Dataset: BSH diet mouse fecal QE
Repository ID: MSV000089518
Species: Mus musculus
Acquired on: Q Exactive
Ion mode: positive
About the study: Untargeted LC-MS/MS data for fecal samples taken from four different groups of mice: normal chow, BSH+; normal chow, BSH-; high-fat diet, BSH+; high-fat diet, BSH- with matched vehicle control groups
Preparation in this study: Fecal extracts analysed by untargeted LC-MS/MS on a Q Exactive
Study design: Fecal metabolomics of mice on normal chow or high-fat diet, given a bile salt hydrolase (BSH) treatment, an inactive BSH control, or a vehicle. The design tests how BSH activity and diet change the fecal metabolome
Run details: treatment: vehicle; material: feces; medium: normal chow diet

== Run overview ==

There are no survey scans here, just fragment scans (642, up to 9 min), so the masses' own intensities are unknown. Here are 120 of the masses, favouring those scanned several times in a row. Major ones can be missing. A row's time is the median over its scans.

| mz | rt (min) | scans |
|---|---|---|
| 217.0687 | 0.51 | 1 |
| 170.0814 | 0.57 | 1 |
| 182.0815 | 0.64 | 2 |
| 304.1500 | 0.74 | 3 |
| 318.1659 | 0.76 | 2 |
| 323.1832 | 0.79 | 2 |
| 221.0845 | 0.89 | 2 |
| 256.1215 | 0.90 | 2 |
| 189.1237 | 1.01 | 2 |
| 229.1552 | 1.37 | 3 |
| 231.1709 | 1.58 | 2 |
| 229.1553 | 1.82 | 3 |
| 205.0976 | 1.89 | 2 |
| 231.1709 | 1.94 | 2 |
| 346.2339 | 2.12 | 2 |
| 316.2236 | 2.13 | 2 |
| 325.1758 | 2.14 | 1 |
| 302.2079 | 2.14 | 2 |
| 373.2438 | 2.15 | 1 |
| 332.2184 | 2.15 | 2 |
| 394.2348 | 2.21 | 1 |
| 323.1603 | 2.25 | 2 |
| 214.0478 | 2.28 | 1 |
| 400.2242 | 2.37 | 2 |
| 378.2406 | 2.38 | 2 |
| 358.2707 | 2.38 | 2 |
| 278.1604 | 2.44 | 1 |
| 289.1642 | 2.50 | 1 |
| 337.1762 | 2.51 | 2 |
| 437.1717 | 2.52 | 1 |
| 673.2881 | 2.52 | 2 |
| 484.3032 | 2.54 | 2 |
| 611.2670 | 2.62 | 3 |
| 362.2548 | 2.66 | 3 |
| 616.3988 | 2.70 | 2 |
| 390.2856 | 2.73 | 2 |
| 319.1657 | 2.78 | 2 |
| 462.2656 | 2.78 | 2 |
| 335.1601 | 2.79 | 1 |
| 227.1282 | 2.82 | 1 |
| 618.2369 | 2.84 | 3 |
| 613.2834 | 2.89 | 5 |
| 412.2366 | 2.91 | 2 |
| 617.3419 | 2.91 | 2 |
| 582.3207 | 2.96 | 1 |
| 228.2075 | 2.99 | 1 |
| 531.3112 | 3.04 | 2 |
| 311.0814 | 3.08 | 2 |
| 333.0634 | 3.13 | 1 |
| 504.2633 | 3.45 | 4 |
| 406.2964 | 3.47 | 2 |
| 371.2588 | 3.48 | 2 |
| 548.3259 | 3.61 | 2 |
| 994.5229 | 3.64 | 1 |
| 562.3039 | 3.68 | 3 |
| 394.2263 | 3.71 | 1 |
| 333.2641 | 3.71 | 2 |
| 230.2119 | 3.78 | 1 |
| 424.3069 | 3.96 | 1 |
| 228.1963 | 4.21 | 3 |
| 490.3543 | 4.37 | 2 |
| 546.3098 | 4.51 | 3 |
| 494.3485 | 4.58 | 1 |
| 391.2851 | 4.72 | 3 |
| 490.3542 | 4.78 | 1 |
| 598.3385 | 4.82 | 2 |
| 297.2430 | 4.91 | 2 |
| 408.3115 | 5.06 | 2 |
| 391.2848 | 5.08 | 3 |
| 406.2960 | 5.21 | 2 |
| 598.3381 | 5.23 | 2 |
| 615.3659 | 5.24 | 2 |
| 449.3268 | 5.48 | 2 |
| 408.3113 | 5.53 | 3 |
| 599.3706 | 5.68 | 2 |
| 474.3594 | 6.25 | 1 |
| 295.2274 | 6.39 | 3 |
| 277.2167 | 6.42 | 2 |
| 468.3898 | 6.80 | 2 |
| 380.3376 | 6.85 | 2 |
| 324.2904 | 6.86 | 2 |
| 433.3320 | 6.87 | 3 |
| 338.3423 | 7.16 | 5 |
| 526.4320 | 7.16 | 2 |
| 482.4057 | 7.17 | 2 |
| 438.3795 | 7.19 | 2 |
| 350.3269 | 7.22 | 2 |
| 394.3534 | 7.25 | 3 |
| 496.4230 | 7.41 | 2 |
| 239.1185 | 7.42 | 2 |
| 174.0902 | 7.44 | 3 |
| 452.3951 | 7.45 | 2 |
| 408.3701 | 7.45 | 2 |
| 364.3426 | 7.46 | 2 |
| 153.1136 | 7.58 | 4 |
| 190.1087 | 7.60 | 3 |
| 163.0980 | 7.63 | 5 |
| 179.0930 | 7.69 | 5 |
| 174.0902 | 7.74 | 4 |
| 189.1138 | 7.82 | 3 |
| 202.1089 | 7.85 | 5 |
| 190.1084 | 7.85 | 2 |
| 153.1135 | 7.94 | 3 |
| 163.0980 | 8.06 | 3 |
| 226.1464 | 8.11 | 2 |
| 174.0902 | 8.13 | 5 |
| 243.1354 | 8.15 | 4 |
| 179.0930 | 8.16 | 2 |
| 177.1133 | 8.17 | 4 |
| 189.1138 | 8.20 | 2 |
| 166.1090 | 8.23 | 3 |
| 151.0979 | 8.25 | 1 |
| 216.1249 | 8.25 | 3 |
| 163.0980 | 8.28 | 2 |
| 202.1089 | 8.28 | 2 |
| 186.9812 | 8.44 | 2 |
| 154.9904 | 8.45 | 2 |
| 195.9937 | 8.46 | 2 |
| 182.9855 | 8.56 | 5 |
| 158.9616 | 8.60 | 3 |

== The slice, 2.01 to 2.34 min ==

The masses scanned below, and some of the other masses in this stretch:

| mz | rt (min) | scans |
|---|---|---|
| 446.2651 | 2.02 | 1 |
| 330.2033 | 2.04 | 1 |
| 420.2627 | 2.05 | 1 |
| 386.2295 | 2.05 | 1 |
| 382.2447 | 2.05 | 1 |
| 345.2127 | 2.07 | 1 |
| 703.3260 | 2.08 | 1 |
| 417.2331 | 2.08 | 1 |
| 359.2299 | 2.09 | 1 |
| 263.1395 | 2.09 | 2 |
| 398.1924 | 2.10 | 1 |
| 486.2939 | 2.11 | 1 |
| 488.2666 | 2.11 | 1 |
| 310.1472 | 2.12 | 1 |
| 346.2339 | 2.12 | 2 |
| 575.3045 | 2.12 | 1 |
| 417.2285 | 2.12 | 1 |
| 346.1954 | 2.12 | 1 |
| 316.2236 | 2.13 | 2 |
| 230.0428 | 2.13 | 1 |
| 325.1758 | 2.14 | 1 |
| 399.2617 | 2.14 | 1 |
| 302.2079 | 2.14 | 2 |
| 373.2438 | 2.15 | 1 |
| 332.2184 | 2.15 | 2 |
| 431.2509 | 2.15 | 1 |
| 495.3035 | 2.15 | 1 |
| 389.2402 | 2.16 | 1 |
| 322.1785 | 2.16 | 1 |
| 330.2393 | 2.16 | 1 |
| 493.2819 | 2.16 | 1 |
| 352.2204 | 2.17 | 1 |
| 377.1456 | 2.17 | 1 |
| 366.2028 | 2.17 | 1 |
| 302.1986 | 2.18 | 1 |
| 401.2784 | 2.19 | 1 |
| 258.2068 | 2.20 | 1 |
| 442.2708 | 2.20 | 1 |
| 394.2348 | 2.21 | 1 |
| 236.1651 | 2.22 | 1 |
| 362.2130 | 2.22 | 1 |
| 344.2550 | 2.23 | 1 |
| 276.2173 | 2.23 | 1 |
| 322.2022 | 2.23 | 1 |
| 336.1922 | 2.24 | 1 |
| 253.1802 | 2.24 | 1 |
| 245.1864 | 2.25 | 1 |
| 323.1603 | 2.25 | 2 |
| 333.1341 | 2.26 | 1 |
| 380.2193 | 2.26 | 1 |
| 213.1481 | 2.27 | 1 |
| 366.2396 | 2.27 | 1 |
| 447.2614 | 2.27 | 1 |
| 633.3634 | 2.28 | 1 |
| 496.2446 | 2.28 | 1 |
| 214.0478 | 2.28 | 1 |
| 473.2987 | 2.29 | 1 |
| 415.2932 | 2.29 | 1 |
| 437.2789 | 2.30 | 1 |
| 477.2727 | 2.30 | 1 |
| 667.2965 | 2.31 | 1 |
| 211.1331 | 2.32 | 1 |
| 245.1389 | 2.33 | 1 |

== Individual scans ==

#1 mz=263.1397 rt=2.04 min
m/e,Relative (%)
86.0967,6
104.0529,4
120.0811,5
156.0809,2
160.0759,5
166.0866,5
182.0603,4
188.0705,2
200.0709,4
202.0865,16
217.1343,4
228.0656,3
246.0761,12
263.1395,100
Best ion formula, uncertain: C14H19N2O3+. This scan alone may not settle the call.
Fragment ions: 263.1395 C14H19N2O3+ precursor; 217.1343 C13H17N2O+ loss of CH2O2; 202.0865 C12H12NO2+ loss of C2H7NO; 200.0709 C12H10NO2+; 188.0705 C11H10NO2+ loss of C3H9NO; 182.0603 C12H8NO+; 166.0866 C9H12NO2+ loss of C5H7NO; 160.0759 C10H10NO+ loss of C4H9NO2; 156.0809 C11H10N+ loss of C3H9NO3; 120.0811 C8H10N+ loss of C6H9NO3; 86.0967 C5H12N+ loss of C9H7NO3

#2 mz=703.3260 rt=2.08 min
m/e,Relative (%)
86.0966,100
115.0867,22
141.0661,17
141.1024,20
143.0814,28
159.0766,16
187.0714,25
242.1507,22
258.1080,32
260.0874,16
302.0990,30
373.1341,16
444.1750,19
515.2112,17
Small ions: 159.0766 C6H11N2O3+, 143.0814 C6H11N2O2+, 141.1024 C7H13N2O+, 141.0661 C6H9N2O2+, 115.0867 C5H11N2O+, 86.0966 C5H12N+. Often a marker: 86.0966 (leucine or isoleucine immonium); isomers are possible.

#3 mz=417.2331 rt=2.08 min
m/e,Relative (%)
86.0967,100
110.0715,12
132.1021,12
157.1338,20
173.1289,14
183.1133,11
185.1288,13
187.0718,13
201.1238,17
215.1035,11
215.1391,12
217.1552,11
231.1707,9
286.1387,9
Likely formula C18H32N4O7 ([M+H]+, ion C18H33N4O7+).
Fragment ions: 231.1707 C11H23N2O3+ loss of C7H10N2O4; 217.1552 C10H21N2O3+; 215.1391 C10H19N2O3+; 215.1035 C9H15N2O4+; 201.1238 C9H17N2O3+; 187.0718 C7H11N2O4+; 185.1288 C9H17N2O2+; 183.1133 C9H15N2O2+; 173.1289 C8H17N2O2+; 157.1338 C8H17N2O+; 132.1021 C6H14NO2+; 110.0715 C5H8N3+; 86.0967 C5H12N+

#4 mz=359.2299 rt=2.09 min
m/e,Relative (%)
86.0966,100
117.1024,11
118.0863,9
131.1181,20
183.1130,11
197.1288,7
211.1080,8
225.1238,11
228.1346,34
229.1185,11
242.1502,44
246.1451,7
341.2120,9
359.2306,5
Tentatively Leu-Gln-Val, CC(C)CC(N)C(=O)NC(CCC(N)=O)C(=O)NC(C(=O)O)C(C)C or a related isomer (C16H30N4O5, [M+H]+).
Possible structures for C16H30N4O5 [M+H]+ (probability): 0.07 Leu-Gln-Val, CC(C)CC(N)C(=O)NC(CCC(N)=O)C(=O)NC(C(=O)O)C(C)C; 0.05 Val-Gln-Ile, CCC(C)C(NC(=O)C(CCC(N)=O)NC(=O)C(N)C(C)C)C(=O)O; 0.04 Val-Gln-Leu, CC(C)CC(NC(=O)C(CCC(N)=O)NC(=O)C(N)C(C)C)C(=O)O; 0.84 other
Fragment ions: 359.2306 C16H31N4O5+ precursor; 246.1451 C10H20N3O4+ loss of C6H11NO; 242.1502 C11H20N3O3+ loss of C5H11NO2; 229.1185 C10H17N2O4+ loss of C6H14N2O; 228.1346 C10H18N3O3+ loss of C6H13NO2; 225.1238 C11H17N2O3+ loss of C5H14N2O2; 211.1080 C10H15N2O3+ loss of C6H16N2O2; 197.1288 C10H17N2O2+ loss of C6H14N2O3; 183.1130 C9H15N2O2+ loss of C7H16N2O3; 131.1181 C6H15N2O+; 118.0863 C5H12NO2+; 117.1024 C5H13N2O+; 86.0966 C5H12N+

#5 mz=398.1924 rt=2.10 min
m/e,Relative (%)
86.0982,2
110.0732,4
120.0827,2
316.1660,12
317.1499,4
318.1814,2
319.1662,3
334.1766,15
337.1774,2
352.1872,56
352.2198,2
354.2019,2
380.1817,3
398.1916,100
Best ion formula, uncertain: C18H28N3O7+.
Fragment ions: 398.1916 C18H28N3O7+ precursor; 380.1817 C18H26N3O6+ loss of H2O; 352.1872 C17H26N3O5+ loss of CH2O2; 334.1766 C17H24N3O4+ loss of CH2O2 + H2O; 319.1662 C17H23N2O4+ loss of CH5NO3; 318.1814 C17H24N3O3+ loss of CH4O4; 317.1499 C17H21N2O4+; 316.1660 C17H22N3O3+

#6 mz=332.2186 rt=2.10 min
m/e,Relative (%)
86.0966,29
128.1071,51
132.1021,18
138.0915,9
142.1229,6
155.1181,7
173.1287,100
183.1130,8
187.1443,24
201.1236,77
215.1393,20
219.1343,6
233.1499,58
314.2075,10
Likely formula C15H29N3O5 ([M+H]+, ion C15H30N3O5+). Class: Polypeptides.
Possible structures for C15H29N3O5 [M+H]+ (probability): 0.08 Val-Thr-Ile, CCC(C)C(NC(=O)C(NC(=O)C(N)C(C)C)C(C)O)C(=O)O; 0.06 Val-Thr-Leu, CC(C)CC(NC(=O)C(NC(=O)C(N)C(C)C)C(C)O)C(=O)O; 0.86 other
Fragment ions: 314.2075 C15H28N3O4+ loss of H2O; 233.1499 C10H21N2O4+ loss of C5H9NO; 219.1343 C9H19N2O4+ loss of C6H11NO; 215.1393 C10H19N2O3+ loss of C5H11NO2; 201.1236 C9H17N2O3+ loss of C6H13NO2; 187.1443 C9H19N2O2+ loss of C6H11NO3; 183.1130 C9H15N2O2+ loss of C6H15NO3; 173.1287 C8H17N2O2+ loss of C7H13NO3; 155.1181 C8H15N2O+ loss of C7H15NO4; 142.1229 C8H16NO+ loss of C7H14N2O4; 138.0915 C8H12NO+ loss of C7H18N2O4; 132.1021 C6H14NO2+; 128.1071 C7H14NO+; 86.0966 C5H12N+

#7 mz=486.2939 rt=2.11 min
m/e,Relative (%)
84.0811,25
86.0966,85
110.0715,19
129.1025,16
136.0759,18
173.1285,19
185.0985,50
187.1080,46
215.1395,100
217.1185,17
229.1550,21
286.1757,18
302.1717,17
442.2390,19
Small ions: 173.1285 C8H17N2O2+, 136.0759 C8H10NO+, 129.1025 C6H13N2O+, 110.0715 C5H8N3+, 86.0966 C5H12N+, 84.0811 C5H10N+. Often a marker: 136.0759 (tyrosine immonium), 110.0715 (histidine immonium), 86.0966 (leucine or isoleucine immonium); isomers are possible.

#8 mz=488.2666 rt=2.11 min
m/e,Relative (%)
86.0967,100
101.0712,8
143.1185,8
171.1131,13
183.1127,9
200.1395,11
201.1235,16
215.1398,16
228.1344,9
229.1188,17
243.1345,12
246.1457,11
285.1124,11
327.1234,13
Small ions: 171.1131 C8H15N2O2+, 143.1185 C7H15N2O+, 101.0712 C4H9N2O+, 86.0967 C5H12N+. Often a marker: 86.0967 (leucine or isoleucine immonium); isomers are possible.

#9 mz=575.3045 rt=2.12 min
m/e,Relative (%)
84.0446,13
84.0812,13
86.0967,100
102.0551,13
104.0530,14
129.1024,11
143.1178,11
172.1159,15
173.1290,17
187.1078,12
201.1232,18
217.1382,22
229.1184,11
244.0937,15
Likely formula C24H42N6O10 ([M+H]+, ion C24H43N6O10+). Class: Carboxylic acids and derivatives. This scan alone may not settle the call.
Fragment ions: 244.0937 C9H14N3O5+; 229.1184 C10H17N2O4+; 201.1232 C9H17N2O3+; 187.1078 C8H15N2O3+; 173.1290 C8H17N2O2+; 143.1178 C7H15N2O+; 129.1024 C6H13N2O+; 102.0551 C4H8NO2+; 86.0967 C5H12N+; 84.0812 C5H10N+; 84.0446 C4H6NO+

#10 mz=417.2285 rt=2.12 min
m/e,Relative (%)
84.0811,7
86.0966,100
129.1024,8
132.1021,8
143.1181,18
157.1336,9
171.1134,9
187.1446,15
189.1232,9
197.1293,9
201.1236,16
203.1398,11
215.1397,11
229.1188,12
Candidate ion formulas, none certain: C17H33N6O4S+ 0.24. Small ions: 171.1134 C8H15N2O2+, 157.1336 C8H17N2O+, 143.1181 C7H15N2O+, 132.1021 C6H14NO2+, 129.1024 C6H13N2O+, 86.0966 C5H12N+, 84.0811 C5H10N+. Often a marker: 86.0966 (leucine or isoleucine immonium); isomers are possible.

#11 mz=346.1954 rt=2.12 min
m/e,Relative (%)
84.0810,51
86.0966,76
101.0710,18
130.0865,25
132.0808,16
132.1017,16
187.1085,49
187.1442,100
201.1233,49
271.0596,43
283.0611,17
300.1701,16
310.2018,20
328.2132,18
Small ions: 132.1017 C6H14NO2+, 132.0808 C9H10N+, 130.0865 C6H12NO2+, 101.0710 C4H9N2O+, 86.0966 C5H12N+, 84.0810 C5H10N+. Often a marker: 86.0966 (leucine or isoleucine immonium), 84.0810 (lysine or pipecolate immonium); isomers are possible.

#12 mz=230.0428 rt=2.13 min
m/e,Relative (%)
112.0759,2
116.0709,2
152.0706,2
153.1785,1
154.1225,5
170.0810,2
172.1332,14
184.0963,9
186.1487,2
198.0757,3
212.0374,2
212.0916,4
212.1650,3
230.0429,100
Small ions: 116.0709 C5H10NO2+.

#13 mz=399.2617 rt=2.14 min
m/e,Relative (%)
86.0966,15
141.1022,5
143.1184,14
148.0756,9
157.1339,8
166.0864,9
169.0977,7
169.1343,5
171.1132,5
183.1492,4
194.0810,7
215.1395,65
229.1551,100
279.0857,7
Tentatively CCC(C)C(NC(=O)C1CCCN1C(=O)C(NC(=O)C(C)N)C(C)C)C(=O)O or a related isomer (C19H34N4O5, [M+H]+).
Possible structures for C19H34N4O5 [M+H]+ (probability): 0.18 CCC(C)C(NC(=O)C1CCCN1C(=O)C(NC(=O)C(C)N)C(C)C)C(=O)O; 0.82 other
Fragment ions: 229.1551 C11H21N2O3+ loss of C8H14N2O2; 215.1395 C10H19N2O3+ loss of C9H16N2O2; 194.0810 C10H12NO3+; 171.1132 C8H15N2O2+; 169.1343 C9H17N2O+; 169.0977 C8H13N2O2+; 166.0864 C9H12NO2+; 157.1339 C8H17N2O+; 148.0756 C9H10NO+; 143.1184 C7H15N2O+; 141.1022 C7H13N2O+; 86.0966 C5H12N+

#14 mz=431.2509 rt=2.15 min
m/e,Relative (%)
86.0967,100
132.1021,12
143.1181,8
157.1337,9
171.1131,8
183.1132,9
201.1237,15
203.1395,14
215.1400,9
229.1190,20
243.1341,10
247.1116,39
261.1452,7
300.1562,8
Likely formula C19H34N4O7 ([M+H]+, ion C19H35N4O7+).
Fragment ions: 300.1562 C13H22N3O5+ loss of C6H13NO2; 261.1452 C11H21N2O5+ loss of C8H14N2O2; 243.1341 C11H19N2O4+ loss of C8H16N2O3; 229.1190 C10H17N2O4+; 215.1400 C10H19N2O3+; 203.1395 C9H19N2O3+; 201.1237 C9H17N2O3+; 183.1132 C9H15N2O2+; 171.1131 C8H15N2O2+; 157.1337 C8H17N2O+; 143.1181 C7H15N2O+; 132.1021 C6H14NO2+; 86.0967 C5H12N+

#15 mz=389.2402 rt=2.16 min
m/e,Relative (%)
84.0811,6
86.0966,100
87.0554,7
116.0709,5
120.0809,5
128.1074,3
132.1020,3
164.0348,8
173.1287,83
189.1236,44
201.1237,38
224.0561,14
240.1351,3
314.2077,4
Likely formula C17H32N4O6 ([M+H]+, ion C17H33N4O6+). Class: Polypeptides.
Possible structures for C17H32N4O6 [M+H]+ (probability): 0.12 CC(C)CC(NC(=O)C(N)CO)C(=O)NC(CC(C)C)C(=O)NCC(=O)O (in silico); 0.03 CCC(C)C(NC(=O)C(N)CO)C(=O)NC(CC(C)C)C(=O)NCC(=O)O (in silico); 0.85 other
Fragment ions: 314.2077 C15H28N3O4+ loss of C2H5NO2; 201.1237 C9H17N2O3+ loss of C8H16N2O3; 189.1236 C8H17N2O3+; 173.1287 C8H17N2O2+; 164.0348 C8H6NO3+; 120.0809 C8H10N+; 116.0709 C5H10NO2+; 87.0554 C3H7N2O+; 86.0966 C5H12N+; 84.0811 C5H10N+

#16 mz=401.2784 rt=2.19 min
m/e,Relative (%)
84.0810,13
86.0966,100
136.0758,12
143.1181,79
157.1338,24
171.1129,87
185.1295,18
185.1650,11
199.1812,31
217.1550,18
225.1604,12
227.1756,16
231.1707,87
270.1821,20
Likely formula C19H36N4O5 ([M+H]+, ion C19H37N4O5+).
Fragment ions: 270.1821 C13H24N3O3+ loss of C6H13NO2; 231.1707 C11H23N2O3+ loss of C8H14N2O2; 227.1756 C12H23N2O2+ loss of C7H14N2O3; 225.1604 C12H21N2O2+ loss of C7H16N2O3; 217.1550 C10H21N2O3+ loss of C9H16N2O2; 199.1812 C11H23N2O+; 185.1650 C10H21N2O+; 185.1295 C9H17N2O2+; 171.1129 C8H15N2O2+; 157.1338 C8H17N2O+; 143.1181 C7H15N2O+; 136.0758 C8H10NO+; 86.0966 C5H12N+; 84.0810 C5H10N+

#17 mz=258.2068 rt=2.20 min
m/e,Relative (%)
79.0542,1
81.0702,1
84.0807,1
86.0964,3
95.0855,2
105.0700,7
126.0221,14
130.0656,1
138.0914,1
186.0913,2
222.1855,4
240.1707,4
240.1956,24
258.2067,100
The ion is C14H28NO3+.
Possible structures for C14H27NO3 [M+H]+ (probability): 0.21 CC1NC(CCCCCCCC(=O)O)CCC1O; 0.79 other
Fragment ions: 258.2067 C14H28NO3+ precursor; 240.1956 C14H26NO2+ loss of H2O; 222.1855 C14H24NO+ loss of 2 H2O; 138.0914 C8H12NO+; 105.0700 C8H9+; 95.0855 C7H11+ loss of C7H17NO3; 86.0964 C5H12N+ loss of C9H16O3; 84.0807 C5H10N+ loss of C9H18O3; 81.0702 C6H9+ loss of C8H19NO3; 79.0542 C6H7+

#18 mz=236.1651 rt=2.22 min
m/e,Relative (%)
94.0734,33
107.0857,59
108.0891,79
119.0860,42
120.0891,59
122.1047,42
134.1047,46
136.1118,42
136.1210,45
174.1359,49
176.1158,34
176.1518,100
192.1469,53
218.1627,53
Small ions: 136.1118 C9H14N+, 119.0860 C9H11+, 107.0857 C8H11+.

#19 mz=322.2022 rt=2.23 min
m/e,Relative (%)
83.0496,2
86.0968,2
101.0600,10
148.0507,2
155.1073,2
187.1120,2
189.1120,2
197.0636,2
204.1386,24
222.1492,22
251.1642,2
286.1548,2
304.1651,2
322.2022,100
The ion is C18H28NO4+.
Fragment ions: 322.2022 C18H28NO4+ precursor; 251.1642 C15H23O3+ loss of C3H5NO; 222.1492 C13H20NO2+ loss of C5H8O2; 204.1386 C13H18NO+ loss of C5H10O3; 189.1120 C9H17O4+ loss of C9H11N; 187.1120 C13H15O+ loss of C5H13NO3; 155.1073 C9H15O2+ loss of C9H13NO2; 101.0600 C5H9O2+; 86.0968 C5H12N+; 83.0496 C5H7O+

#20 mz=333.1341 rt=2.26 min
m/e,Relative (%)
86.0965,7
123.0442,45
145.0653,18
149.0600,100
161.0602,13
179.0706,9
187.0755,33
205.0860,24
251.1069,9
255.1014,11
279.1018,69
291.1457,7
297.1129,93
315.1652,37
The ion is C18H21O6+.
Fragment ions: 297.1129 C18H17O4+ loss of 2 H2O; 279.1018 C18H15O3+ loss of 3 H2O; 255.1014 C16H15O3+ loss of C2H6O3; 251.1069 C17H15O2+; 205.0860 C12H13O3+ loss of C6H8O3; 187.0755 C12H11O2+ loss of C6H10O4; 179.0706 C10H11O3+ loss of C8H10O3; 161.0602 C10H9O2+ loss of C8H12O4; 149.0600 C9H9O2+ loss of C9H12O4; 145.0653 C10H9O+ loss of C8H12O5; 123.0442 C7H7O2+

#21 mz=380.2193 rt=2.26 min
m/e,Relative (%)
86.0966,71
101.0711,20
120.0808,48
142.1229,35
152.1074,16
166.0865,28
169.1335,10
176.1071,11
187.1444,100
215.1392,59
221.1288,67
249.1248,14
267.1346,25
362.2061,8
Likely formula C19H29N3O5 ([M+H]+, ion C19H30N3O5+). Class: Polypeptides.
Possible structures for C19H29N3O5 [M+H]+ (probability): 0.16 Thr-Phe-Ile, CCC(C)C(NC(=O)C(Cc1ccccc1)NC(=O)C(N)C(C)O)C(=O)O; 0.05 Thr-Phe-Leu, CC(C)CC(NC(=O)C(Cc1ccccc1)NC(=O)C(N)C(C)O)C(=O)O; 0.79 other
Fragment ions: 267.1346 C13H19N2O4+ loss of C6H11NO; 221.1288 C12H17N2O2+ loss of C7H13NO3; 215.1392 C10H19N2O3+ loss of C9H11NO2; 187.1444 C9H19N2O2+ loss of C10H11NO3; 176.1071 C11H14NO+; 169.1335 C9H17N2O+; 166.0865 C9H12NO2+; 152.1074 C9H14NO+; 142.1229 C8H16NO+; 120.0808 C8H10N+; 101.0711 C4H9N2O+; 86.0966 C5H12N+

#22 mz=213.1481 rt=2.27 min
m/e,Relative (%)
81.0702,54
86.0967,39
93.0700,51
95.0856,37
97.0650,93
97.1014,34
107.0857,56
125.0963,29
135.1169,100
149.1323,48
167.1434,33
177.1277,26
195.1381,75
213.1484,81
Neutral losses: H2O to 195.1381, 2 H2O to 177.1277, CH2O2 to 167.1434, CH2O2 + H2O to 149.1323. Small ions: 167.1434 C11H19O+, 149.1323 C11H17+, 135.1169 C10H15+, 125.0963 C8H13O+, 107.0857 C8H11+, 97.1014 C7H13+, 97.0650 C6H9O+, 95.0856 C7H11+, 93.0700 C7H9+, 81.0702 C6H9+.

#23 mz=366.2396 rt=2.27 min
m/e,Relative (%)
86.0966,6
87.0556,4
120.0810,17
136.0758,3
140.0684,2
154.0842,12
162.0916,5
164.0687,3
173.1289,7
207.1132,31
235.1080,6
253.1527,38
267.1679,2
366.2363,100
Small ions: 173.1289 C8H17N2O2+, 136.0758 C8H10NO+, 120.0810 C8H10N+, 87.0556 C3H7N2O+, 86.0966 C5H12N+. Often a marker: 120.0810 (phenylalanine immonium), 86.0966 (leucine or isoleucine immonium); isomers are possible.

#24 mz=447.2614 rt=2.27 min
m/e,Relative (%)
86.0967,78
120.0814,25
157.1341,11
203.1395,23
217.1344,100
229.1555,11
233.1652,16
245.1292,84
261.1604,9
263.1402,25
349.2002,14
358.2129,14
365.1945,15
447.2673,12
Likely formula C23H34N4O5 ([M+H]+, ion C23H35N4O5+). Class: Polypeptides.
Possible structures for C23H34N4O5 [M+H]+ (probability): 0.09 CC(C)CC(NC(=O)C(Cc1ccccc1)NC(=O)C1CCCN1)C(=O)NC(C)C(=O)O (in silico); 0.05 CCC(C)C(NC(=O)C(Cc1ccccc1)NC(=O)C1CCCN1)C(=O)NC(C)C(=O)O (in silico); 0.86 other
Fragment ions: 365.1945 C18H27N3O5+•; 358.2129 C20H28N3O3+ loss of C3H7NO2; 349.2002 C18H27N3O4+•; 263.1402 C14H19N2O3+ loss of C9H16N2O2; 261.1604 C15H21N2O2+ loss of C8H14N2O3; 245.1292 C14H17N2O2+; 233.1652 C14H21N2O+; 229.1555 C11H21N2O3+; 217.1344 C13H17N2O+; 203.1395 C9H19N2O3+; 157.1341 C8H17N2O+; 120.0814 C8H10N+; 86.0967 C5H12N+

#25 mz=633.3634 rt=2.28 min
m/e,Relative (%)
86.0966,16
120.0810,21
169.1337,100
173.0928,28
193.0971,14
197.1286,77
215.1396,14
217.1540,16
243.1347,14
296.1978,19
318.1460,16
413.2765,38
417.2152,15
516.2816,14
Likely formula C31H48N6O8 ([M+H]+, ion C31H49N6O8+). Class: Polypeptides.
Possible structures for C31H48N6O8 [M+H]+ (probability): 0.20 CC(C)C(NC(=O)C(NC(=O)C(NC(=O)C1CCCN1C(=O)C(Cc1ccc(O)cc1)NC(=O)CN)C(C)C)C(C)C)C(=O)O (in silico); 0.80 other
Fragment ions: 516.2816 C26H38N5O6+ loss of C5H11NO2; 413.2765 C20H37N4O5+; 318.1460 C16H20N3O4+; 296.1978 C15H26N3O3+; 215.1396 C10H19N2O3+; 197.1286 C10H17N2O2+; 193.0971 C10H13N2O2+; 173.0928 C7H13N2O3+; 169.1337 C9H17N2O+; 120.0810 C8H10N+; 86.0966 C5H12N+

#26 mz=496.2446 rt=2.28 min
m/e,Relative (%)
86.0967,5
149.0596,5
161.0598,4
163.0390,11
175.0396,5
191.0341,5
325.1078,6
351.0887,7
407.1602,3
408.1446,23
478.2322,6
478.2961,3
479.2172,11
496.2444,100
Likely formula C27H33N3O6 ([M+H]+, ion C27H34N3O6+).
Possible structures for C27H33N3O6 [M+H]+ (probability): 0.11 COc1ccc2cc1Oc1cc(cc(OC)c1O)C=CC(=O)NCCCCNCCCNC(=O)C=C2; 0.07 COc1cc2ccc1Oc1cc(cc(OC)c1O)C=CC(=O)NCCCCNCCCNC(=O)C=C2 (in silico); 0.05 COc1cc2cc(OC)c1C=CC(=O)NCCCCNCCCNC(=O)C=Cc1ccc(O)c(c1)O2; 0.04 COc1ccc2cc1Oc1cc(cc(OC)c1O)C=CC(=O)NCCCNCCCCNC(=O)C=C2 (in silico); 0.73 other
Fragment ions: 496.2444 C27H34N3O6+ precursor; 479.2172 C27H31N2O6+ loss of NH3; 408.1446 C23H22NO6+ loss of C4H12N2; 407.1602 C23H23N2O5+ loss of C4H11NO; 325.1078 C19H17O5+ loss of C8H17N3O; 191.0341 C10H7O4+; 175.0396 C10H7O3+; 163.0390 C9H7O3+; 161.0598 C10H9O2+; 149.0596 C9H9O2+; 86.0967 C5H12N+

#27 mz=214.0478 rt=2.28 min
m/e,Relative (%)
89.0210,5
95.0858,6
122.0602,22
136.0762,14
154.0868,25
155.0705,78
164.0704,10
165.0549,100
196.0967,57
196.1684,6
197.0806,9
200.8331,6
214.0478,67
Small ions: 122.0602 C7H8NO+.

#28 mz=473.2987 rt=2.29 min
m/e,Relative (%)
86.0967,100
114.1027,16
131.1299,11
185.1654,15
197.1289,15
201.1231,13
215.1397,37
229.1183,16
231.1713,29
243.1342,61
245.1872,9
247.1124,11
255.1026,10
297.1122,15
Likely formula C22H40N4O7 ([M+H]+, ion C22H41N4O7+).
Fragment ions: 255.1026 C16H15O3+; 247.1124 C18H15O+; 245.1872 C12H25N2O3+; 243.1342 C11H19N2O4+; 231.1713 C11H23N2O3+; 229.1183 C10H17N2O4+; 215.1397 C10H19N2O3+; 201.1231 C9H17N2O3+; 197.1289 C10H17N2O2+; 185.1654 C10H21N2O+; 131.1299 C5H15N4+; 114.1027 C5H12N3+; 86.0967 C5H12N+

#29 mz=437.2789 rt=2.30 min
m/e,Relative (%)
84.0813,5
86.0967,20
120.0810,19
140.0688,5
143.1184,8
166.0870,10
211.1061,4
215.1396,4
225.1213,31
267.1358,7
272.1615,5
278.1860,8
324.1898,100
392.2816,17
Small ions: 166.0870 C9H12NO2+, 143.1184 C7H15N2O+, 120.0810 C8H10N+, 86.0967 C5H12N+. Often a marker: 120.0810 (phenylalanine immonium), 86.0967 (leucine or isoleucine immonium); isomers are possible.

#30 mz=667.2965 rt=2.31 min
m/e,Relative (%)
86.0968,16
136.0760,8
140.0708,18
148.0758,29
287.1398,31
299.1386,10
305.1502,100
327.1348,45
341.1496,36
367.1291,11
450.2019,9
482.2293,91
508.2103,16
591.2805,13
Likely formula C34H42N4O10 ([M+H]+, ion C34H43N4O10+).
Possible structures for C34H42N4O10 [M+H]+ (probability): 0.07 COC(=O)C1C(=O)c2c([nH]c(CC3NC(=O)C(C)=C3CCO)c2C)C1c1[nH]c(CC2NC(=O)C(C(O)CO)=C2C)c(C)c1CCC(=O)O (in silico); 0.03 Cc1c(C=O)[nH]c(Cc2[nH]c3c(c2C)C(=O)C(C(=O)O)C3c2[nH]c(CC3NC(=O)C(C(O)CO)C3C)c(C)c2CCC(=O)O)c1CCO (in silico); 0.90 other
Fragment ions: 591.2805 C32H39N4O7+ loss of C2H4O3; 482.2293 C26H32N3O6+ loss of C8H11NO4; 450.2019 C25H28N3O5+; 367.1291 C20H19N2O5+; 341.1496 C19H21N2O4+; 327.1348 C18H19N2O4+; 305.1502 C16H21N2O4+; 299.1386 C17H19N2O3+; 287.1398 C16H19N2O3+; 148.0758 C9H10NO+; 140.0708 C7H10NO2+; 136.0760 C8H10NO+; 86.0968 C5H12N+

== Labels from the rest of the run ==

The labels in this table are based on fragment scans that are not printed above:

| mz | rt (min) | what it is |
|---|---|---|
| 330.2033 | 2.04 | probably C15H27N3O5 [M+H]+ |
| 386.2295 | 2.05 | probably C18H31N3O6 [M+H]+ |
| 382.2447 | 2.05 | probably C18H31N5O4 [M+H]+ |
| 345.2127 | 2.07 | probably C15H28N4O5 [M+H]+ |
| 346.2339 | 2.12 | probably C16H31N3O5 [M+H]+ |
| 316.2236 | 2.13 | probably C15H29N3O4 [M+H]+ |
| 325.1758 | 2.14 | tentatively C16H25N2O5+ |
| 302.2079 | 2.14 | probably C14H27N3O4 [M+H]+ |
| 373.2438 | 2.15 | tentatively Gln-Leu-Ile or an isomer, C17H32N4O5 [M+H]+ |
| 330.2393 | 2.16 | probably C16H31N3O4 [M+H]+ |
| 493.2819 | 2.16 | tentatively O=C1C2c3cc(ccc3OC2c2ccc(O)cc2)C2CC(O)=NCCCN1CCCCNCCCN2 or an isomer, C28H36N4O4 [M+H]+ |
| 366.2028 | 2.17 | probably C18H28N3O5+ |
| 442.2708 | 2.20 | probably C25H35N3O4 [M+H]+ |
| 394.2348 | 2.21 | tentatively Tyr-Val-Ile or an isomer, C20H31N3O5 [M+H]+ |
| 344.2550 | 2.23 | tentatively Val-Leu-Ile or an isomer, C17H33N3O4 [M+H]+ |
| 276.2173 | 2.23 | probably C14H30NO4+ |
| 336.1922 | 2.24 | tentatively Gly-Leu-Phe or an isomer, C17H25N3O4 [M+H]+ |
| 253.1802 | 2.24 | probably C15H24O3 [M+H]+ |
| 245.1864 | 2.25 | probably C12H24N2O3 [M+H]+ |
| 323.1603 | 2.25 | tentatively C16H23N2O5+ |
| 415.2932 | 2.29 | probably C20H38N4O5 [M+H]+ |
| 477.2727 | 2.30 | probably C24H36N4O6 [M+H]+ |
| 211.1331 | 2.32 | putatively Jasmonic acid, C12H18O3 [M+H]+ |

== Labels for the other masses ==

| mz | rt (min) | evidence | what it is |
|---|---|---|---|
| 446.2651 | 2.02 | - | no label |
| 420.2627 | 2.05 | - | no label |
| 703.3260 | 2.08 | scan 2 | no label |
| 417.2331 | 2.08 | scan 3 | probably C18H32N4O7 [M+H]+ |
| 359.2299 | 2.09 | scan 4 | tentatively Leu-Gln-Val or an isomer, C16H30N4O5 [M+H]+ |
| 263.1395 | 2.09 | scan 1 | tentatively C14H19N2O3+ |
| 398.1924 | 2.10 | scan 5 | tentatively C18H28N3O7+ |
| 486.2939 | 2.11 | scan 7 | no label |
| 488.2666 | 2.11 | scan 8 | no label |
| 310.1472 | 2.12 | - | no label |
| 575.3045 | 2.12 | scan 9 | probably C24H42N6O10 [M+H]+ |
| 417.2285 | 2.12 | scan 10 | no label |
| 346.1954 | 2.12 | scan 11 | no label |
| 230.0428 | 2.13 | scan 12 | no label |
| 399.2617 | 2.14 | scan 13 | tentatively CCC(C)C(NC(=O)C1CCCN1C(=O)C(NC(=O)C(C)N)C(C)C)C(=O)O or an isomer, C19H34N4O5 [M+H]+ |
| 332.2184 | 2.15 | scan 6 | probably C15H29N3O5 [M+H]+ |
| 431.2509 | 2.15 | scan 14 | probably C19H34N4O7 [M+H]+ |
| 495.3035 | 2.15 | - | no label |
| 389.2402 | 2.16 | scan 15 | probably C17H32N4O6 [M+H]+ |
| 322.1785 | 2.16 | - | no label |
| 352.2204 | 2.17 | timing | probably [M+Na]+ of the molecule that gives 330.2393 (C16H31N3O4) |
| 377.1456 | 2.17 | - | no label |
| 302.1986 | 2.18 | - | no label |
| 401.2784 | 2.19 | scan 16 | probably C19H36N4O5 [M+H]+ |
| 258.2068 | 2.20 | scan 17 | C14H28NO3+ |
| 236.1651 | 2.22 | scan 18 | no label |
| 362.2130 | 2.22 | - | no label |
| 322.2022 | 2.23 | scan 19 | C18H28NO4+ |
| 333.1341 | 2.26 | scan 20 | C18H21O6+ |
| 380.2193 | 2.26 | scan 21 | probably C19H29N3O5 [M+H]+ |
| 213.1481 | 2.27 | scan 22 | no label |
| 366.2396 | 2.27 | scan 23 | no label |
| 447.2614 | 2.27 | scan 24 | probably C23H34N4O5 [M+H]+ |
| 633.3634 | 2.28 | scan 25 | probably C31H48N6O8 [M+H]+ |
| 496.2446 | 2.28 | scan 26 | probably C27H33N3O6 [M+H]+ |
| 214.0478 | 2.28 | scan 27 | no label |
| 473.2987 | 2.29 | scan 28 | probably C22H40N4O7 [M+H]+ |
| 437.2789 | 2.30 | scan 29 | no label |
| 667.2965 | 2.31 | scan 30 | probably C34H42N4O10 [M+H]+ |
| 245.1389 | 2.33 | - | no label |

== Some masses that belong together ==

- At 2.16 min, 2 masses probably come from one molecule, C16H31N3O4: 330.2393 [M+H]+ and 352.2204 [M+Na]+.